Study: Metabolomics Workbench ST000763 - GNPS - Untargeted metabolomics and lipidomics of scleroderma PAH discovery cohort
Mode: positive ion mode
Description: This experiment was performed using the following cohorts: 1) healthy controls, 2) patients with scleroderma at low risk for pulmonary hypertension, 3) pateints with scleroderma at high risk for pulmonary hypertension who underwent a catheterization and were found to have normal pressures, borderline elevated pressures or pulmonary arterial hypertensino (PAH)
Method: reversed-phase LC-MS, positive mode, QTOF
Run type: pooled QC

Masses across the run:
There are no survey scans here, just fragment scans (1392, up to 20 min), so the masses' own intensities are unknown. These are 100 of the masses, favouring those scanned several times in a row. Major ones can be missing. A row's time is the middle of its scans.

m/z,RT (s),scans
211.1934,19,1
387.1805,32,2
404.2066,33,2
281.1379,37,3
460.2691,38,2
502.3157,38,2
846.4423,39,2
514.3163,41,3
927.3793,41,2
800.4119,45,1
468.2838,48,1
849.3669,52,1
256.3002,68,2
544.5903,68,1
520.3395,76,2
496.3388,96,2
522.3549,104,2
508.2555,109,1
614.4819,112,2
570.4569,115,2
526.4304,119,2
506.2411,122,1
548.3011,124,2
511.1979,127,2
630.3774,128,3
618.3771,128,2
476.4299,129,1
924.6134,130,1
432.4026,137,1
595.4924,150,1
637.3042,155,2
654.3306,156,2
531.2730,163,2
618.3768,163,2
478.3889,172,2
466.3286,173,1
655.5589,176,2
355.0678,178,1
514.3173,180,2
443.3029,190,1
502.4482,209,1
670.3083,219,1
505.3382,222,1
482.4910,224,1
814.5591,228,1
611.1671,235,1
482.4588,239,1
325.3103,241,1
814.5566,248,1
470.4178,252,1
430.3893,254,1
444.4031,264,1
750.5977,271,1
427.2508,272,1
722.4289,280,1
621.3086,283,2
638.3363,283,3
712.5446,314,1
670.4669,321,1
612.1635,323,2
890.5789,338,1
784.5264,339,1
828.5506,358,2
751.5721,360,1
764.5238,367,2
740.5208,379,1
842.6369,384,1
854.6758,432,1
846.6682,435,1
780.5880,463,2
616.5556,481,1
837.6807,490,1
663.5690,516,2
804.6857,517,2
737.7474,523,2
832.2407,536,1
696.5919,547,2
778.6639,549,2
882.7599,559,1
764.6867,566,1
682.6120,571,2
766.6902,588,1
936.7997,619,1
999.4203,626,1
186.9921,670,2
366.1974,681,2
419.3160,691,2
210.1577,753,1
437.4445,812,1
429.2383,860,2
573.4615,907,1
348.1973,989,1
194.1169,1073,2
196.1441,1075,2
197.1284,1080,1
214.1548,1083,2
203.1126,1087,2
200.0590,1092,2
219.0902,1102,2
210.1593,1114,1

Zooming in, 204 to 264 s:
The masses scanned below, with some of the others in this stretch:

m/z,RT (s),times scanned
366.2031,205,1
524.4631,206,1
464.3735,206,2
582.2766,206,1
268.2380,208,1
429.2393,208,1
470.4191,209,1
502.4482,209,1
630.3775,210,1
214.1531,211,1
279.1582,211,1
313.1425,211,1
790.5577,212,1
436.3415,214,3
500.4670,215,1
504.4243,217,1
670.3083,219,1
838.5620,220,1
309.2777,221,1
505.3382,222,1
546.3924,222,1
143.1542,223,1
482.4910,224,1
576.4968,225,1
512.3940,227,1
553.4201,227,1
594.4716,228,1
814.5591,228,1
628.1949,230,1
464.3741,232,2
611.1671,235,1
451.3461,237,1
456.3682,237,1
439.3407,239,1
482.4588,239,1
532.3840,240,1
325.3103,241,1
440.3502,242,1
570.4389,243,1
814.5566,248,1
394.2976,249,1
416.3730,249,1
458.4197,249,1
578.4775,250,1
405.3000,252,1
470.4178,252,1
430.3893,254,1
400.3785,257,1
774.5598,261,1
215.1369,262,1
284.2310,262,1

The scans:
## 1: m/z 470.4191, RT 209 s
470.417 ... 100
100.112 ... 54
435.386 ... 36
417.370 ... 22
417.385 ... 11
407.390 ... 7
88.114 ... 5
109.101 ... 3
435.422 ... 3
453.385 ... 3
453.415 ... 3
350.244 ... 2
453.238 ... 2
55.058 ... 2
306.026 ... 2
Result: Ion formula C28H56NO4+; adduct and structure open. Class: Fatty Acyls. A better scan would help confirm this.
Peak formulas, by exact mass:
109.101 C8H13+
407.390 C27H51O2+
435.386 C28H51O3+
470.417 precursor

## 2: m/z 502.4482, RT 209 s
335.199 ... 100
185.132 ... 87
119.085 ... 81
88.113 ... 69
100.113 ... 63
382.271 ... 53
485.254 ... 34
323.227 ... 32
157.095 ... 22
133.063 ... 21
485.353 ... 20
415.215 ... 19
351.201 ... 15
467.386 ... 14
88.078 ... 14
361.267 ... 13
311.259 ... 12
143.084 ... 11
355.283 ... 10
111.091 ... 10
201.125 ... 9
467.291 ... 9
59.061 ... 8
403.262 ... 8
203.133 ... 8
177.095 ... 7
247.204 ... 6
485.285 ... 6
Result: Fragments with one fitting formula: 119.085 C9H11+, 111.091 C6H11N2+, 59.061 C2H7N2+. Formula: undetermined. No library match.

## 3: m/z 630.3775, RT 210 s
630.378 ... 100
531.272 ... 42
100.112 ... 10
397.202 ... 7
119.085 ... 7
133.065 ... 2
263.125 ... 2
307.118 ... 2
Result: Fragments with one fitting formula: 119.085 C9H11+, 100.112 C6H14N+. Formula candidates: C39H52NO6+ 0.47. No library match.

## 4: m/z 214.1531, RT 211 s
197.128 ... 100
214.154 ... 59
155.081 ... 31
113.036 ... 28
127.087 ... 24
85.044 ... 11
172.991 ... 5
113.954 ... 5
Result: Tentative composition C10H20N3O2+. A better scan would help confirm this.
Peak formulas, by exact mass:
127.087 C6H11N2O+
155.081 C7H11N2O2+
197.128 C10H17N2O2+
214.154 precursor

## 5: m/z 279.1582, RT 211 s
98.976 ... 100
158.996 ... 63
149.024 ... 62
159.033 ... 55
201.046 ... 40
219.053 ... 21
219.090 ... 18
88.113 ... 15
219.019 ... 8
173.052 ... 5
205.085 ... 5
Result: Likely calcium adduct ion: CaC10H27N2O4+.

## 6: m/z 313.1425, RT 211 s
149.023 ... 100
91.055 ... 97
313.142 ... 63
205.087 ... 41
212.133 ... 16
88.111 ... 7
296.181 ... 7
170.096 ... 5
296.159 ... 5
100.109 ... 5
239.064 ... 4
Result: [M+H]+ of C19H20O4; probably Benzyl butyl phthalate, CCCCOC(=O)c1ccccc1C(=O)OCc1ccccc1 or a near isomer. Class: Benzene and substituted derivatives.
Structure candidates for C19H20O4 [M+H]+, most likely first:
Benzyl butyl phthalate, CCCCOC(=O)c1ccccc1C(=O)OCc1ccccc1, p=44%
not listed, p=56%
Peak formulas, by exact mass:
91.055 C7H7+
149.023 C8H5O3+
205.087 C12H13O3+
313.142 precursor

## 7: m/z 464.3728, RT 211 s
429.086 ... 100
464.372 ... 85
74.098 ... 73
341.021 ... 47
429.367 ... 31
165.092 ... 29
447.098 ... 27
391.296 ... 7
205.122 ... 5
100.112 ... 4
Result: Likely siloxane background ion.

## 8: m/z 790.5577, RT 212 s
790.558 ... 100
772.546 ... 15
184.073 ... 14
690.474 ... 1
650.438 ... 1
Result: Tentative composition C42H81NO10P+. Class: Glycerophospholipids.
Peak formulas, by exact mass:
184.073 C5H15NO4P+
650.438 C33H65NO9P+
690.474 C36H69NO9P+
772.546 C42H79NO9P+
790.558 precursor

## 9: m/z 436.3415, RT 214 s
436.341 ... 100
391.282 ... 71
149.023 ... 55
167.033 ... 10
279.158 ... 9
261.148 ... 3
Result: Tentative composition C26H46NO4+. This spectrum alone may not be enough to confirm it.
Peak formulas, by exact mass:
149.023 C8H5O3+
167.033 C8H7O4+
279.158 C16H23O4+
436.341 precursor

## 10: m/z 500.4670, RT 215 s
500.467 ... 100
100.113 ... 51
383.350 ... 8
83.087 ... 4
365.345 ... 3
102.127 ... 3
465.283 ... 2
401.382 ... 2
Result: Formula candidates: C30H62NO4+ 0.76. Assuming C30H62NO4+: assigned product ions: 383.350 C24H47O3+, 102.127 C6H16N+, 100.113 C6H14N+. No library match.

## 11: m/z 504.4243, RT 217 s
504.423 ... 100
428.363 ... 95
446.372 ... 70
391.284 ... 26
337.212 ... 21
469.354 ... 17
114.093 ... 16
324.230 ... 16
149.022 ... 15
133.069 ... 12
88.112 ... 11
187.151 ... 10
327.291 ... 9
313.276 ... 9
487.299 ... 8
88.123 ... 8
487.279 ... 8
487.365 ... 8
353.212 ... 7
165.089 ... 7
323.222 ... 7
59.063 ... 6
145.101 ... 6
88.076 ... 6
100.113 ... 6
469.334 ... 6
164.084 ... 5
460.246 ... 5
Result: Fragments with one fitting formula: 145.101 C11H13+, 100.113 C6H14N+, 88.112 C5H14N+, 88.076 C4H10NO+. Formula: undetermined. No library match.

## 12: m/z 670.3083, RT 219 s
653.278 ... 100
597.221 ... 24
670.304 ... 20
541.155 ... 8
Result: Formula candidates: C32H48NO14+ 0.18. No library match.

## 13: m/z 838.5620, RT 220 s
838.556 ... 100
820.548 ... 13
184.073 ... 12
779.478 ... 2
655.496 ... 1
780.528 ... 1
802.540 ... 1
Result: Ion C46H81NO10P+, likely [M+H]+ of C46H80NO10P; structure open.
Peak formulas, by exact mass:
184.073 C5H15NO4P+
802.540 C46H77NO8P+
820.548 C46H79NO9P+
838.556 precursor

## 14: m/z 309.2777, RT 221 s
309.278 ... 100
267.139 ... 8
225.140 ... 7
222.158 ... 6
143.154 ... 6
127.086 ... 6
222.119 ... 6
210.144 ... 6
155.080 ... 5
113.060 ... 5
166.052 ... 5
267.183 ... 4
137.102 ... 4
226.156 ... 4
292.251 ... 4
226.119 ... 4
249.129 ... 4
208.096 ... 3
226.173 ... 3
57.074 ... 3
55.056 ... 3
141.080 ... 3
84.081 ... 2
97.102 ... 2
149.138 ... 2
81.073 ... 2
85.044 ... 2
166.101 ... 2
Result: Fragments with one fitting formula: 113.060 C6H9O2+, 84.081 C5H10N+. Formula: undetermined. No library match.

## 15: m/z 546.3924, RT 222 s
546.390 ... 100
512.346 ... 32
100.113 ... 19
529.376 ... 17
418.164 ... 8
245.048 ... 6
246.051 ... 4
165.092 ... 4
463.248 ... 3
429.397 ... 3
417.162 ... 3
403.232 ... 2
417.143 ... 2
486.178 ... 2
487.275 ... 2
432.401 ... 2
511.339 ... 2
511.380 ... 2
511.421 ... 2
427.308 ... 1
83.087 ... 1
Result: Fragments with one fitting formula: 165.092 C10H13O2+, 100.113 C6H14N+. Formula: undetermined. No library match.

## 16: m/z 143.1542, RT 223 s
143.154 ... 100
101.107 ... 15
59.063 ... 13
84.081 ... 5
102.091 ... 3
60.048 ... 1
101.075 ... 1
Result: Ion C8H19N2+, likely [M+H]+ of C8H18N2; structure open. Class: Organonitrogen compounds.
Structure candidates for C8H18N2 [M+H]+, most likely first:
N,N'-di(propan-2-yl)ethene-1,2-diamine, CC(C)NC=CNC(C)C, p=6%
N,N'-di(propan-2-yl)ethanimidamide, CC(=NC(C)C)NC(C)C, p=6%
not listed, p=88%
Peak formulas, by exact mass:
84.081 C5H10N+
101.107 C5H13N2+
143.154 precursor

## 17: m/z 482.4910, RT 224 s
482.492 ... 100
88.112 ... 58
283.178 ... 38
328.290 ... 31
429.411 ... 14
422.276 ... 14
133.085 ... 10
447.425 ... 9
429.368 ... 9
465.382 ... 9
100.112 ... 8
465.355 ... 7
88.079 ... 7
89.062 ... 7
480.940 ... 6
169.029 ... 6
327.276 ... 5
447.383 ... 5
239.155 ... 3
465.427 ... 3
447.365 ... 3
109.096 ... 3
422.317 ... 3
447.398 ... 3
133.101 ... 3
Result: Fragments with one fitting formula: 100.112 C6H14N+, 88.112 C5H14N+. Formula: undetermined. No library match.

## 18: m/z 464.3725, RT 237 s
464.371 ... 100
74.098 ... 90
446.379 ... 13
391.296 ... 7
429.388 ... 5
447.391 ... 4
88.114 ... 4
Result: Tentative composition C28H50NO4+. A better scan would help confirm this.

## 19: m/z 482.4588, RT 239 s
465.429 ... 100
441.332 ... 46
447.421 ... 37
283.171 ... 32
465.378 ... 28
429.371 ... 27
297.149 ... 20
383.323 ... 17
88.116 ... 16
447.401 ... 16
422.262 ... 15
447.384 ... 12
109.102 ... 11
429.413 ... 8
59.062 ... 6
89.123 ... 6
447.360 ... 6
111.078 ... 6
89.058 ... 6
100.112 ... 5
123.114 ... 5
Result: Losses from the precursor: H2O + NH3 to 447.421. Fragments with one fitting formula: 109.102 C8H13+, 100.112 C6H14N+. Formula: undetermined. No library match.

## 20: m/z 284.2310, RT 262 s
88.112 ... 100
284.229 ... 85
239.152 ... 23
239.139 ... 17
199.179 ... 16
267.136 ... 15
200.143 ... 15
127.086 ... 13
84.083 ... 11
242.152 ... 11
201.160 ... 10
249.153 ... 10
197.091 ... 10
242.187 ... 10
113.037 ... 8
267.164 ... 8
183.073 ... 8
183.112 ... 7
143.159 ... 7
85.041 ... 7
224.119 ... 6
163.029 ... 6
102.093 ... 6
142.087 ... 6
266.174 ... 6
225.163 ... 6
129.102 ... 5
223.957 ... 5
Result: Fragments with one fitting formula: 88.112 C5H14N+. Formula: undetermined. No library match.

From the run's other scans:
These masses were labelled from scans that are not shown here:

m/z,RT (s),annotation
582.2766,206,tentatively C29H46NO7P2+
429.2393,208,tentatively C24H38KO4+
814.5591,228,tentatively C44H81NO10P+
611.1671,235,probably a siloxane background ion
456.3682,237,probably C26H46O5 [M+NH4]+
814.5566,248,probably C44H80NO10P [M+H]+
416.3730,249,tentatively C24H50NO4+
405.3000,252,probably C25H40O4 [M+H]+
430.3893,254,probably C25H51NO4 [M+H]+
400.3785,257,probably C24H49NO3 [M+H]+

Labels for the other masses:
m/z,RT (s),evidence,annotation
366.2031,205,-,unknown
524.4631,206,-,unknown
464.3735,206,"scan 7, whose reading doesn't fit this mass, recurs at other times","unknown (perhaps background, or a peak's tail)"
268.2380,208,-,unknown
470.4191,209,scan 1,probably C28H56NO4+
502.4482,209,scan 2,unknown
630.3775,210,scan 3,unknown
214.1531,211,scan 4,tentatively C10H20N3O2+
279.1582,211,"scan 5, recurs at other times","probably a calcium adduct ion (perhaps background, or a peak's tail)"
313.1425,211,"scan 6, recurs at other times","likely Benzyl butyl phthalate or an isomer, C19H20O4 [M+H]+, usually a lab contaminant (perhaps background, or a peak's tail)"
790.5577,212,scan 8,tentatively C42H81NO10P+
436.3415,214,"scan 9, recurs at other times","tentatively C26H46NO4+ (perhaps background, or a peak's tail)"
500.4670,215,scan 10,unknown
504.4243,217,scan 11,unknown
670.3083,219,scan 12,unknown
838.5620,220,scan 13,probably C46H80NO10P [M+H]+
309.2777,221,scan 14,unknown
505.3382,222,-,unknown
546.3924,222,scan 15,unknown
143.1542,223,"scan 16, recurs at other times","probably C8H18N2 [M+H]+ (perhaps background, or a peak's tail)"
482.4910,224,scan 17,unknown
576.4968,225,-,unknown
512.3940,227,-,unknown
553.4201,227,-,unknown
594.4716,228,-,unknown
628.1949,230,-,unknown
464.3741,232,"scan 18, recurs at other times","tentatively C28H50NO4+ (perhaps background, or a peak's tail)"
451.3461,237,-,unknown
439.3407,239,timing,probably [M+H]+ of the molecule that gives 456.3682 (C26H46O5)
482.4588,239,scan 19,unknown
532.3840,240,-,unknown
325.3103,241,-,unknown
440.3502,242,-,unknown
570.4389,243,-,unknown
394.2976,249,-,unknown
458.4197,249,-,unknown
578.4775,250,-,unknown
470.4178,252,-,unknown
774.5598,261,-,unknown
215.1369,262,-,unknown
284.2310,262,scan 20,unknown

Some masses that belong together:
- At 237 s, 2 masses probably come from one molecule, C26H46O5: 456.3682 [M+NH4]+ and 439.3407 [M+H]+.